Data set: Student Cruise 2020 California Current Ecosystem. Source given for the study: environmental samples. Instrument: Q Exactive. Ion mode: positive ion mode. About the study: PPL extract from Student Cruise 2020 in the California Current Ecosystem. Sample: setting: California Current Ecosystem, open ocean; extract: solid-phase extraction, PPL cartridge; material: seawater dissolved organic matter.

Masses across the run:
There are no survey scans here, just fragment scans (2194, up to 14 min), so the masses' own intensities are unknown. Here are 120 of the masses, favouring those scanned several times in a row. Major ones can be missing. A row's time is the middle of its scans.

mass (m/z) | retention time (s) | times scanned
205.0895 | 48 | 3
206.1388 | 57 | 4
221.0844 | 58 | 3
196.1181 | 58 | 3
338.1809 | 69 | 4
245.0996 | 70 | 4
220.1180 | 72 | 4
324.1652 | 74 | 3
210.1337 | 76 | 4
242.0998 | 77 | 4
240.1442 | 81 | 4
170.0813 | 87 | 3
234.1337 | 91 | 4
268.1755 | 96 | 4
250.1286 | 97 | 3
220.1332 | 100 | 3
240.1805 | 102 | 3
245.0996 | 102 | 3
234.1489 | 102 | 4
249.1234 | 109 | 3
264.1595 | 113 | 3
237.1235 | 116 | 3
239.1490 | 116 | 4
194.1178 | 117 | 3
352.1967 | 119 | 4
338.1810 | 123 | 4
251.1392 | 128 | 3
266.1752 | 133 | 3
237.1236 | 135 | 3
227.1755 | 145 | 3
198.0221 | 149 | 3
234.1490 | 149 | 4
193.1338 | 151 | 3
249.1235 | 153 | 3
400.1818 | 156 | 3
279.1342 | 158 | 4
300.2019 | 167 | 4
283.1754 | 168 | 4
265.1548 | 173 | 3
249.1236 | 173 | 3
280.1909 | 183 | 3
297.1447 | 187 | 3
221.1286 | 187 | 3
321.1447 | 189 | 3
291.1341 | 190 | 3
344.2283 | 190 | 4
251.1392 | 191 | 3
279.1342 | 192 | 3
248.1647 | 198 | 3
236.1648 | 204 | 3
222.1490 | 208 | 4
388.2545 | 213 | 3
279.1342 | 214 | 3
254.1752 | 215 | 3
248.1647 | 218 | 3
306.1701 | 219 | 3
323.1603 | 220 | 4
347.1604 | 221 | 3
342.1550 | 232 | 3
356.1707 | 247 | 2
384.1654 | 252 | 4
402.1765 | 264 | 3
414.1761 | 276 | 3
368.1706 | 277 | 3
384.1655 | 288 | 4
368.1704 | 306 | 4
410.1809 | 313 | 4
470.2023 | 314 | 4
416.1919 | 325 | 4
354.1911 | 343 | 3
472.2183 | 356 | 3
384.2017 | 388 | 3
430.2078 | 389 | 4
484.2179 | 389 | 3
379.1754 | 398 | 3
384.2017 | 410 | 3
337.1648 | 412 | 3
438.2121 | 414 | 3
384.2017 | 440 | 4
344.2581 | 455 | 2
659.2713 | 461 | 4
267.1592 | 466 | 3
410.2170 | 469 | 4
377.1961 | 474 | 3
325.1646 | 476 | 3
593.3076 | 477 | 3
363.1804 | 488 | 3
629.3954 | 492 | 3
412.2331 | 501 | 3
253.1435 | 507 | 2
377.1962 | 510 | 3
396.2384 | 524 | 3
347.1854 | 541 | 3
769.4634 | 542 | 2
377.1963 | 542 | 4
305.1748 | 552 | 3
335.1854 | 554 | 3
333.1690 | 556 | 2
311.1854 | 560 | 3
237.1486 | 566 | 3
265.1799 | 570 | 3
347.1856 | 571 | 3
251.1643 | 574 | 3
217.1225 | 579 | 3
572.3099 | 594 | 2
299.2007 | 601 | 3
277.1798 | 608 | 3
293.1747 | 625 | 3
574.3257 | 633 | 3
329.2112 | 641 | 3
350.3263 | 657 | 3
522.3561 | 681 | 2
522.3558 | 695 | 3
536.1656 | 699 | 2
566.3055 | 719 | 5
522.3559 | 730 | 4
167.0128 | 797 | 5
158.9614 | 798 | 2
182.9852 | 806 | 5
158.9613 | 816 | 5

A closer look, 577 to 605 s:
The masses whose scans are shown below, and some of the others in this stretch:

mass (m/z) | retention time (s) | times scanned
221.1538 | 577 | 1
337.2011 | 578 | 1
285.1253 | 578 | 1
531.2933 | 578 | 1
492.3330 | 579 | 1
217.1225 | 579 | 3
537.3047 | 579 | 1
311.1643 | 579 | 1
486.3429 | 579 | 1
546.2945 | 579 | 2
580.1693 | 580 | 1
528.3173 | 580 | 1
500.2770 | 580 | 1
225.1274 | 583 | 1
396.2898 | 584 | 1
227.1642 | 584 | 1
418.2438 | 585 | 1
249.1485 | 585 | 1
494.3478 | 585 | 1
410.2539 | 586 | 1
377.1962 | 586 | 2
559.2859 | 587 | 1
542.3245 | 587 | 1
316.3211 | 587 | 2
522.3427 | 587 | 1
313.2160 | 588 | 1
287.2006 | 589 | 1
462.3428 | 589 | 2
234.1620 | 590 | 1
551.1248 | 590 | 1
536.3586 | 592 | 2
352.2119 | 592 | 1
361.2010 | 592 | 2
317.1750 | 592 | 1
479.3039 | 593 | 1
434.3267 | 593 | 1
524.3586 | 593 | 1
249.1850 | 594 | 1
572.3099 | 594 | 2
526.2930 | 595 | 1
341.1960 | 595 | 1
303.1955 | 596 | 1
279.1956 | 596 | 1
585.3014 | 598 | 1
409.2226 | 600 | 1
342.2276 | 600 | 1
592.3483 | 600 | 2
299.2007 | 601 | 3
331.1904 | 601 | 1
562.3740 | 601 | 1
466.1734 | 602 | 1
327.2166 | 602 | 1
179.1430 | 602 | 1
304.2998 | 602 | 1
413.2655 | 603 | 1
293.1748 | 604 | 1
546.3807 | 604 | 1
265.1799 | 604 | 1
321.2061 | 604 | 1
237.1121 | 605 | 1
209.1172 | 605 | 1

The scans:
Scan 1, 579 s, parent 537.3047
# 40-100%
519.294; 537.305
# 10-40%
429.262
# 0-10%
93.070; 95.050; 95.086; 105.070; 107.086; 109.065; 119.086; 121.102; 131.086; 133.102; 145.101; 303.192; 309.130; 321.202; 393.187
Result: Likely formula C27H46O9 ([M+Na]+, ion C27H46NaO9+).
Assigned peaks: m/z 537.305 precursor; m/z 519.294 C27H44NaO8+ (H2O lost); m/z 429.262 C24H38NaO5+; m/z 131.086 C10H11+; m/z 121.102 C9H13+; m/z 119.086 C9H11+; m/z 109.065 C7H9O+; m/z 107.086 C8H11+; m/z 105.070 C8H9+; m/z 95.086 C7H11+; m/z 95.050 C6H7O+; m/z 93.070 C7H9+

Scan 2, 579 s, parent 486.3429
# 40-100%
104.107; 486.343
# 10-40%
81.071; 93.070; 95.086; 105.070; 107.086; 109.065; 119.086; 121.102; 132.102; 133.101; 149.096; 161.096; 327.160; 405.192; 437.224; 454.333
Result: Ion formula probably C26H48NO7+.
Assigned peaks: m/z 486.343 precursor; m/z 161.096 C11H13O+; m/z 149.096 C10H13O+; m/z 132.102 C6H14NO2+; m/z 121.102 C9H13+; m/z 119.086 C9H11+; m/z 109.065 C7H9O+; m/z 107.086 C8H11+; m/z 105.070 C8H9+; m/z 104.107 C5H14NO+; m/z 95.086 C7H11+; m/z 93.070 C7H9+; m/z 81.071 C6H9+

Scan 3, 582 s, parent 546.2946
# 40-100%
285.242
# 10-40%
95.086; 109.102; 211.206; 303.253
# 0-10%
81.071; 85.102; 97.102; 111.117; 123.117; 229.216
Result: A weak lead: SQMG 14:0, C23H44O11S, [M+NH4]+.
Assigned peaks: m/z 285.242 C17H33O3+; m/z 229.216 C14H29O2+; m/z 211.206 C14H27O+; m/z 123.117 C9H15+; m/z 111.117 C8H15+; m/z 109.102 C8H13+; m/z 97.102 C7H13+; m/z 95.086 C7H11+; m/z 85.102 C6H13+; m/z 81.071 C6H9+

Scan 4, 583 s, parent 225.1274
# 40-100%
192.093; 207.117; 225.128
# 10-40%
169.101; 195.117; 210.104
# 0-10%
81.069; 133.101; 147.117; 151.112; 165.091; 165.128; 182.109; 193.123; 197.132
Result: The ion is C16H17O+.
Assigned peaks: m/z 225.128 precursor; m/z 210.104 C15H14O+•; m/z 207.117 C16H15+ (H2O lost); m/z 197.132 C15H17+ (CO lost); m/z 195.117 C15H15+ (CH2O lost); m/z 192.093 C15H12+•; m/z 169.101 C13H13+ (C3H4O lost)

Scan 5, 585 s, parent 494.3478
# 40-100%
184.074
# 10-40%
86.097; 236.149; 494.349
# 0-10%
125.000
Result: Level 3: LDGTS 18:4 | C28H47NO6 | [M+H]+.
Assigned peaks: m/z 494.349 precursor; m/z 236.149 C10H22NO5+

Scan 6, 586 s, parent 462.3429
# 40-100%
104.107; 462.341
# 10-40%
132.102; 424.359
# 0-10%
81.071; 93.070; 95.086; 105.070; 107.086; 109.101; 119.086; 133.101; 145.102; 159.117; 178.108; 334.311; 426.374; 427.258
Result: Tentatively LDGCC 14:0, CCCCCCCCCCCCCC(=O)OCC(O)COC(OCC[N+](C)(C)C)C(=O)[O-] or a related isomer (C24H47NO7, [M+H]+).
Chance of each structure for C24H47NO7 [M+H]+: 42% LDGCC 14:0, CCCCCCCCCCCCCC(=O)OCC(O)COC(OCC[N+](C)(C)C)C(=O)[O-]; 58% none of these
Assigned peaks: m/z 462.341 precursor; m/z 334.311 C22H40NO+; m/z 178.108 C7H16NO4+; m/z 159.117 C12H15+; m/z 132.102 C6H14NO2+; m/z 119.086 C9H11+; m/z 109.101 C8H13+; m/z 107.086 C8H11+; m/z 105.070 C8H9+; m/z 104.107 C5H14NO+; m/z 95.086 C7H11+; m/z 93.070 C7H9+; m/z 81.071 C6H9+

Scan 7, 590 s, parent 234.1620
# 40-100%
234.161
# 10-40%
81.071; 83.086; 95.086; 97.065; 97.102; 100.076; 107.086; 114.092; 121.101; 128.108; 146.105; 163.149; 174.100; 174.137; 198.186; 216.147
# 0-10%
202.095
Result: Neutral losses: HCl to 198.186. Small ions: 163.149 C12H19+, 128.108 C7H14NO+, 121.101 C9H13+, 114.092 C6H12NO+, 107.086 C8H11+, 100.076 C5H10NO+, 97.102 C7H13+, 97.065 C6H9O+, 95.086 C7H11+, 83.086 C6H11+, 81.071 C6H9+.

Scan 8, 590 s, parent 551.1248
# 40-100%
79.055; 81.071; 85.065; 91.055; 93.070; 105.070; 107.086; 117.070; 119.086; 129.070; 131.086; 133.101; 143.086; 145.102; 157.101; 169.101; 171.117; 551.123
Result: Small ions: 171.117 C13H15+, 143.086 C11H11+, 131.086 C10H11+, 129.070 C10H9+, 119.086 C9H11+, 117.070 C9H9+, 107.086 C8H11+, 105.070 C8H9+, 93.070 C7H9+, 91.055 C7H7+, 85.065 C5H9O+, 81.071 C6H9+, 79.055 C6H7+. Often a marker: 91.055 (benzyl or tropylium); isomers are possible. Tentative formulas, best first: C22H31O12S2+, score 0.29.

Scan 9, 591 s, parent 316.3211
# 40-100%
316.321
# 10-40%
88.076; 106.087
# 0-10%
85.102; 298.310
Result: The ion is C19H42NO2+.
Assigned peaks: m/z 316.321 precursor; m/z 85.102 C6H13+

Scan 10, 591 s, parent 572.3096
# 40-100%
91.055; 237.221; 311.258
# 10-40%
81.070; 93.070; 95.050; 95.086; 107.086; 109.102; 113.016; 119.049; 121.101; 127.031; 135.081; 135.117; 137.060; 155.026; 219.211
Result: Probably SQMG 16:1, C25H46O11S, as [M+NH4]+. A better scan would help confirm this.
Assigned peaks: m/z 311.258 C19H35O3+; m/z 237.221 C16H29O+; m/z 219.211 C16H27+; m/z 137.060 C8H9O2+; m/z 135.117 C10H15+; m/z 135.081 C9H11O+; m/z 121.101 C9H13+; m/z 119.049 C8H7O+; m/z 109.102 C8H13+; m/z 107.086 C8H11+; m/z 95.086 C7H11+; m/z 95.050 C6H7O+; m/z 93.070 C7H9+; m/z 91.055 C7H7+; m/z 81.070 C6H9+

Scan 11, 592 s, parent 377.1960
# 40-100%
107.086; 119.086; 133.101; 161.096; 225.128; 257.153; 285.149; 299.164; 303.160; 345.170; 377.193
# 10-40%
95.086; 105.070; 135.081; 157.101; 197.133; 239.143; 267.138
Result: Neutral losses: CH4O to 345.170, C6H12O6 to 197.133. Small ions: 161.096 C11H13O+, 157.101 C12H13+, 135.081 C9H11O+, 119.086 C9H11+, 107.086 C8H11+, 105.070 C8H9+, 95.086 C7H11+.

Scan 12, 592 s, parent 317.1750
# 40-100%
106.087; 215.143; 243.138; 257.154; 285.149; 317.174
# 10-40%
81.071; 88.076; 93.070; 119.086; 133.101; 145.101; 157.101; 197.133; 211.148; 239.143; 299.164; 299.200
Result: The ion is C19H25O4+.
Assigned peaks: m/z 317.174 precursor; m/z 285.149 C18H21O3+ (CH4O lost); m/z 257.154 C17H21O2+ (C2H4O2 lost); m/z 243.138 C16H19O2+ (C3H6O2 lost); m/z 239.143 C17H19O+ (C2H6O3 lost); m/z 215.143 C15H19O+; m/z 211.148 C16H19+; m/z 197.133 C15H17+; m/z 157.101 C12H13+; m/z 119.086 C9H11+; m/z 93.070 C7H9+; m/z 81.071 C6H9+

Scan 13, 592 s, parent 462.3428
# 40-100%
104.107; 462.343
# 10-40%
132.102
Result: Tentatively LDGCC 14:0, CCCCCCCCCCCCCC(=O)OCC(O)COC(OCC[N+](C)(C)C)C(=O)[O-] or a related isomer (C24H47NO7, [M+H]+).
Chance of each structure for C24H47NO7 [M+H]+: 44% LDGCC 14:0, CCCCCCCCCCCCCC(=O)OCC(O)COC(OCC[N+](C)(C)C)C(=O)[O-]; 56% none of these
Assigned peaks: m/z 462.343 precursor; m/z 132.102 C6H14NO2+; m/z 104.107 C5H14NO+

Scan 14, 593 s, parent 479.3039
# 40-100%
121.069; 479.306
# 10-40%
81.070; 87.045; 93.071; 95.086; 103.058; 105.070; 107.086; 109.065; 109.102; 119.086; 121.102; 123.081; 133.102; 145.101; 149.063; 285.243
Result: Tentative formulas, best first: C24H47O7S+, score 0.78. If right, neutral C24H46O7S, [M+H]+. Assuming C24H47O7S+: peaks explained: 285.243 C17H33O3+, 149.063 C6H13O2S+, 123.081 C8H11O+, 121.102 C9H13+, 121.069 C5H13OS+, 119.086 C9H11+, 109.102 C8H13+, 109.065 C7H9O+, 107.086 C8H11+, 105.070 C8H9+, 103.058 C5H11S+, 95.086 C7H11+, 93.071 C7H9+, 87.045 C4H7O2+, 81.070 C6H9+.

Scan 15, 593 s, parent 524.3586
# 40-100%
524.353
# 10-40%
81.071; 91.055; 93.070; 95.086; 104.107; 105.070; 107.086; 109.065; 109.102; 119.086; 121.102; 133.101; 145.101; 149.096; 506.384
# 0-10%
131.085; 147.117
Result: Tentative formulas, best first: C29H50NO7+, score 0.80. Assuming C29H50NO7+: peaks explained: 149.096 C10H13O+, 147.117 C11H15+, 131.085 C10H11+, 121.102 C9H13+, 119.086 C9H11+, 109.102 C8H13+, 109.065 C7H9O+, 107.086 C8H11+, 105.070 C8H9+, 104.107 C5H14NO+, 95.086 C7H11+, 93.070 C7H9+, 91.055 C7H7+, 81.071 C6H9+.

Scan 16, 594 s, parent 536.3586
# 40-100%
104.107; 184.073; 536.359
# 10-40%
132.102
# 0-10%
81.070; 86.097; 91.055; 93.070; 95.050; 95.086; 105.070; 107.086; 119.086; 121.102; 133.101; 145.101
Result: Precursor ion composition C30H50NO7+; no structure assigned.
Assigned peaks: m/z 536.359 precursor; m/z 132.102 C6H14NO2+; m/z 121.102 C9H13+; m/z 119.086 C9H11+; m/z 107.086 C8H11+; m/z 105.070 C8H9+; m/z 104.107 C5H14NO+; m/z 95.086 C7H11+; m/z 95.050 C6H7O+; m/z 93.070 C7H9+; m/z 91.055 C7H7+; m/z 86.097 C5H12N+; m/z 81.070 C6H9+

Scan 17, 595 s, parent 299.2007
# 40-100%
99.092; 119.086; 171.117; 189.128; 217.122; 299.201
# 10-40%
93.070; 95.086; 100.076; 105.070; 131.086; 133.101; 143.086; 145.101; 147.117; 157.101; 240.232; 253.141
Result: The ion is C20H27O2+.
Assigned peaks: m/z 299.201 precursor; m/z 217.122 C14H17O2+ (C6H10 lost); m/z 189.128 C13H17O+; m/z 171.117 C13H15+; m/z 157.101 C12H13+; m/z 147.117 C11H15+; m/z 143.086 C11H11+; m/z 131.086 C10H11+; m/z 119.086 C9H11+; m/z 105.070 C8H9+; m/z 95.086 C7H11+; m/z 93.070 C7H9+

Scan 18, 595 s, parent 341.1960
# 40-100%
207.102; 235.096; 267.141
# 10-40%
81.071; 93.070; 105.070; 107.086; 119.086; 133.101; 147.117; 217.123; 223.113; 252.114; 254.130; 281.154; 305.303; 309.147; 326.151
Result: Likely formula C18H28O6 ([M+H]+, ion C18H29O6+).
Assigned peaks: m/z 254.130 C17H18O2+•; m/z 223.113 C16H15O+; m/z 207.102 C12H15O3+; m/z 147.117 C11H15+; m/z 119.086 C9H11+; m/z 107.086 C8H11+; m/z 105.070 C8H9+; m/z 93.070 C7H9+; m/z 81.071 C6H9+

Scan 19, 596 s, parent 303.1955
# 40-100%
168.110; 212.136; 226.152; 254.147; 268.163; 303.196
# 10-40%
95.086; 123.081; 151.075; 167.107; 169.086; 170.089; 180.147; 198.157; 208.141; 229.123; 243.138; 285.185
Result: Ion formula probably C19H27O3+.
Assigned peaks: m/z 303.196 precursor; m/z 285.185 C19H25O2+ (H2O lost); m/z 243.138 C16H19O2+ (C3H8O lost); m/z 229.123 C15H17O2+ (C4H10O lost); m/z 169.086 C9H13O3+; m/z 167.107 C10H15O2+; m/z 151.075 C9H11O2+; m/z 123.081 C8H11O+; m/z 95.086 C7H11+

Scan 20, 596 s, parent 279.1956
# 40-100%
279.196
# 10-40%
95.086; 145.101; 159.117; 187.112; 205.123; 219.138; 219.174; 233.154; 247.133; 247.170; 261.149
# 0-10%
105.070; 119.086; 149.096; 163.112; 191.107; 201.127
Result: The ion is C17H27O3+.
Assigned peaks: m/z 279.196 precursor; m/z 247.170 C16H23O2+ (CH4O lost); m/z 233.154 C15H21O2+ (C2H6O lost); m/z 219.138 C14H19O2+ (C3H8O lost); m/z 205.123 C13H17O2+ (C4H10O lost); m/z 201.127 C14H17O+; m/z 191.107 C12H15O2+ (C5H12O lost); m/z 163.112 C11H15O+; m/z 159.117 C12H15+; m/z 149.096 C10H13O+; m/z 119.086 C9H11+; m/z 105.070 C8H9+; m/z 95.086 C7H11+

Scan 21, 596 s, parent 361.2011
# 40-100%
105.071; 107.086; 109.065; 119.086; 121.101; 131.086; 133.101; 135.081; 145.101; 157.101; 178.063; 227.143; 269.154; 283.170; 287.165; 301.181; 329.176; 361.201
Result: The ion is C21H29O5+.
Assigned peaks: m/z 361.201 precursor; m/z 329.176 C20H25O4+ (CH4O lost); m/z 301.181 C19H25O3+ (C2H4O2 lost); m/z 287.165 C18H23O3+ (C3H6O2 lost); m/z 283.170 C19H23O2+ (C2H6O3 lost); m/z 269.154 C18H21O2+ (C3H8O3 lost); m/z 227.143 C16H19O+; m/z 178.063 C10H10O3+•; m/z 157.101 C12H13+; m/z 135.081 C9H11O+; m/z 131.086 C10H11+; m/z 121.101 C9H13+; m/z 119.086 C9H11+; m/z 109.065 C7H9O+; m/z 107.086 C8H11+; m/z 105.071 C8H9+

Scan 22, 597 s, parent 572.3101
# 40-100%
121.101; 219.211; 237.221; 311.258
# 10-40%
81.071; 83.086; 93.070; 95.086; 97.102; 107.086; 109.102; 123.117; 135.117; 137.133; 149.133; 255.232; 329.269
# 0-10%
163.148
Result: Probably SQMG 16:1, C25H46O11S, as [M+NH4]+.
Assigned peaks: m/z 329.269 C19H37O4+; m/z 255.232 C16H31O2+; m/z 237.221 C16H29O+; m/z 219.211 C16H27+; m/z 163.148 C12H19+; m/z 149.133 C11H17+; m/z 137.133 C10H17+; m/z 135.117 C10H15+; m/z 123.117 C9H15+; m/z 121.101 C9H13+; m/z 109.102 C8H13+; m/z 107.086 C8H11+; m/z 97.102 C7H13+; m/z 95.086 C7H11+; m/z 93.070 C7H9+; m/z 83.086 C6H11+; m/z 81.071 C6H9+

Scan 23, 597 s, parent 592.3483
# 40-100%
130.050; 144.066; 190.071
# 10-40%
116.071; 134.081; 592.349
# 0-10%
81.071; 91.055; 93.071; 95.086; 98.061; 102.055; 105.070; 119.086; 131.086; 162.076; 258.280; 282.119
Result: Ion formula probably C32H50NO9+. A better scan would help confirm this.
Assigned peaks: m/z 592.349 precursor; m/z 282.119 C10H20NO8+; m/z 258.280 C16H36NO+; m/z 190.071 C7H12NO5+; m/z 162.076 C6H12NO4+; m/z 144.066 C6H10NO3+; m/z 134.081 C5H12NO3+; m/z 131.086 C10H11+; m/z 130.050 C5H8NO3+; m/z 119.086 C9H11+; m/z 116.071 C5H10NO2+; m/z 105.070 C8H9+; m/z 102.055 C4H8NO2+; m/z 98.061 C5H8NO+; m/z 95.086 C7H11+; m/z 93.071 C7H9+; m/z 91.055 C7H7+; m/z 81.071 C6H9+

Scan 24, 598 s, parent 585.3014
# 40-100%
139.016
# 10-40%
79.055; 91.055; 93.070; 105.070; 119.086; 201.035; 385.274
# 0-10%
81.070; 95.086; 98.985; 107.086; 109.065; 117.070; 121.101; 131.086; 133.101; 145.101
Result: Small ions: 131.086 C10H11+, 121.101 C9H13+, 119.086 C9H11+, 117.070 C9H9+, 109.065 C7H9O+, 107.086 C8H11+, 105.070 C8H9+, 95.086 C7H11+, 93.070 C7H9+, 91.055 C7H7+, 81.070 C6H9+, 79.055 C6H7+. Tentative formulas, best first: C24H51NaO12P+, score 0.19.

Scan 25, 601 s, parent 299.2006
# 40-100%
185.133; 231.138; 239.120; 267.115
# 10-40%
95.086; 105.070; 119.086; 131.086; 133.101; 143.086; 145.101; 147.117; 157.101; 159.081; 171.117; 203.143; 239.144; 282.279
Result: The ion is C20H27O2+.
Assigned peaks: m/z 239.144 C17H19O+ (C3H8O lost); m/z 231.138 C15H19O2+ (C5H8 lost); m/z 203.143 C14H19O+ (C6H8O lost); m/z 185.133 C14H17+; m/z 171.117 C13H15+; m/z 159.081 C11H11O+; m/z 157.101 C12H13+; m/z 147.117 C11H15+; m/z 143.086 C11H11+; m/z 131.086 C10H11+; m/z 119.086 C9H11+; m/z 105.070 C8H9+; m/z 95.086 C7H11+

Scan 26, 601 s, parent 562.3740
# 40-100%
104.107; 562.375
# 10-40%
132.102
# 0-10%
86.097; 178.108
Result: Tentatively LDGCC 22:6, CCC=CCC=CCC=CCC=CCC=CCC=CCCC(=O)OCC(O)COC(OCC[N+](C)(C)C)C(=O)[O-] or a related isomer (C32H51NO7, [M+H]+).
Assigned peaks: m/z 562.375 precursor; m/z 178.108 C7H16NO4+; m/z 132.102 C6H14NO2+; m/z 104.107 C5H14NO+; m/z 86.097 C5H12N+

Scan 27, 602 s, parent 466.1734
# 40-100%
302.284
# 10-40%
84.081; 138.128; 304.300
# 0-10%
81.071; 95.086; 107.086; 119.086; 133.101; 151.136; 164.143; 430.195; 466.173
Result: Small ions: 138.128 C9H16N+, 95.086 C7H11+, 84.081 C5H10N+, 81.071 C6H9+.

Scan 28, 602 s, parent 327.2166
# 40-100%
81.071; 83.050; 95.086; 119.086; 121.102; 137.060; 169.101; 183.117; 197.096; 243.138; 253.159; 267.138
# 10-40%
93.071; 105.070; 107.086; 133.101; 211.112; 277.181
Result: Likely formula C18H30O5 ([M+H]+, ion C18H31O5+).
Assigned peaks: m/z 277.181 C17H25O3+; m/z 243.138 C16H19O2+; m/z 211.112 C15H15O+; m/z 169.101 C13H13+; m/z 137.060 C8H9O2+; m/z 121.102 C9H13+; m/z 119.086 C9H11+; m/z 107.086 C8H11+; m/z 105.070 C8H9+; m/z 95.086 C7H11+; m/z 93.071 C7H9+; m/z 83.050 C5H7O+; m/z 81.071 C6H9+

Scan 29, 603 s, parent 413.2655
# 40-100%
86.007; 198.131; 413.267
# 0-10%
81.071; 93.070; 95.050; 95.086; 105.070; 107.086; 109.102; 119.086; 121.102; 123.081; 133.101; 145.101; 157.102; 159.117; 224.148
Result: Ion formula probably C21H37N2O6+. This ion alone may not settle the call. Some main peaks are unassigned, so the spectrum may be mixed.

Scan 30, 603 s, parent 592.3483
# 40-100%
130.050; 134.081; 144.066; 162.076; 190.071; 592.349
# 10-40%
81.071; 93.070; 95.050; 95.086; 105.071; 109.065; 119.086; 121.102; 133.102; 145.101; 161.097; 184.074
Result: Ion formula probably C32H50NO9+.
Assigned peaks: m/z 592.349 precursor; m/z 190.071 C7H12NO5+; m/z 162.076 C6H12NO4+; m/z 161.097 C11H13O+; m/z 144.066 C6H10NO3+; m/z 134.081 C5H12NO3+; m/z 130.050 C5H8NO3+; m/z 121.102 C9H13+; m/z 119.086 C9H11+; m/z 109.065 C7H9O+; m/z 105.071 C8H9+; m/z 95.086 C7H11+; m/z 95.050 C6H7O+; m/z 93.070 C7H9+; m/z 81.071 C6H9+

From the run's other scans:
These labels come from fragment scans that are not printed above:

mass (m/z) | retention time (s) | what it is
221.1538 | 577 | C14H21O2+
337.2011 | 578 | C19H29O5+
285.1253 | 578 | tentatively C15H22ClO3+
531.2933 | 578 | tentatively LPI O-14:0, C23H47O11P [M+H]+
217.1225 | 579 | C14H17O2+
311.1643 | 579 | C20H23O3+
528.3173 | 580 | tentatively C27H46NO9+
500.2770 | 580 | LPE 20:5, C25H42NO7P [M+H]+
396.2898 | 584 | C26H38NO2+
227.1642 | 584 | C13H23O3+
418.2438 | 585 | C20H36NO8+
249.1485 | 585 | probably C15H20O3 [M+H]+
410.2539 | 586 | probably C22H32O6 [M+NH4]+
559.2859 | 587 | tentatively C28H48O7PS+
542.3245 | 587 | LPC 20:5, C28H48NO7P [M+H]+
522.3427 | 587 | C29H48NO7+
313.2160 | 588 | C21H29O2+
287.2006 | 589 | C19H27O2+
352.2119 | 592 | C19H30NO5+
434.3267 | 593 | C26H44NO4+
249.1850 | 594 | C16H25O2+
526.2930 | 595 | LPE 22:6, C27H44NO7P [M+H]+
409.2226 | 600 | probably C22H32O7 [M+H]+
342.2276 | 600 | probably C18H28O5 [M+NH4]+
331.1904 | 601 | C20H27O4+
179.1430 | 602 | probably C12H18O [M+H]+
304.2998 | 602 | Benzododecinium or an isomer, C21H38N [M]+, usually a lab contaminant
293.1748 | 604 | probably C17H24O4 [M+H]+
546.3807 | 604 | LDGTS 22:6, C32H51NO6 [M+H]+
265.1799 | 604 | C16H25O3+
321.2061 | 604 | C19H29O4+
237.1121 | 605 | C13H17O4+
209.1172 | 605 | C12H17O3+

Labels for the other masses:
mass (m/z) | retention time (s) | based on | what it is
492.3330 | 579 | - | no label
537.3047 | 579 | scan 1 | probably C27H46O9 [M+Na]+
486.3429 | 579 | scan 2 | tentatively C26H48NO7+
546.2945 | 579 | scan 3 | tentatively SQMG 14:0, C23H44O11S [M+NH4]+
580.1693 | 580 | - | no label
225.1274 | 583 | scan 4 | C16H17O+
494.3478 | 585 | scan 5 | LDGTS 18:4, C28H47NO6 [M+H]+
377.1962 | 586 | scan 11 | no label
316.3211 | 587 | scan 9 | C19H42NO2+
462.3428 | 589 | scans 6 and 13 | tentatively LDGCC 14:0 or an isomer, C24H47NO7 [M+H]+
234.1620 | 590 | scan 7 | no label
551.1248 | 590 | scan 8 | no label
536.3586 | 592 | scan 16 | C30H50NO7+
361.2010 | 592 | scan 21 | C21H29O5+
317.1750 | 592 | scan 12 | C19H25O4+
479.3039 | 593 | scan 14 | no label
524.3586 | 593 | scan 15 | no label
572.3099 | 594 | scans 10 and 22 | likely SQMG 16:1, C25H46O11S [M+NH4]+
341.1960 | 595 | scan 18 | probably C18H28O6 [M+H]+
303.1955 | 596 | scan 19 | tentatively C19H27O3+
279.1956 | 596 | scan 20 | C17H27O3+
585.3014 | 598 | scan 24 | no label
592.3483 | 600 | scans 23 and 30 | tentatively C32H50NO9+
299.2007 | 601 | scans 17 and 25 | C20H27O2+
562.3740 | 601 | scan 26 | tentatively LDGCC 22:6 or an isomer, C32H51NO7 [M+H]+
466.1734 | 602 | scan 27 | no label
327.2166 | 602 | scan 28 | probably C18H30O5 [M+H]+
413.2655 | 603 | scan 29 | tentatively C21H37N2O6+ (the spectrum may be mixed)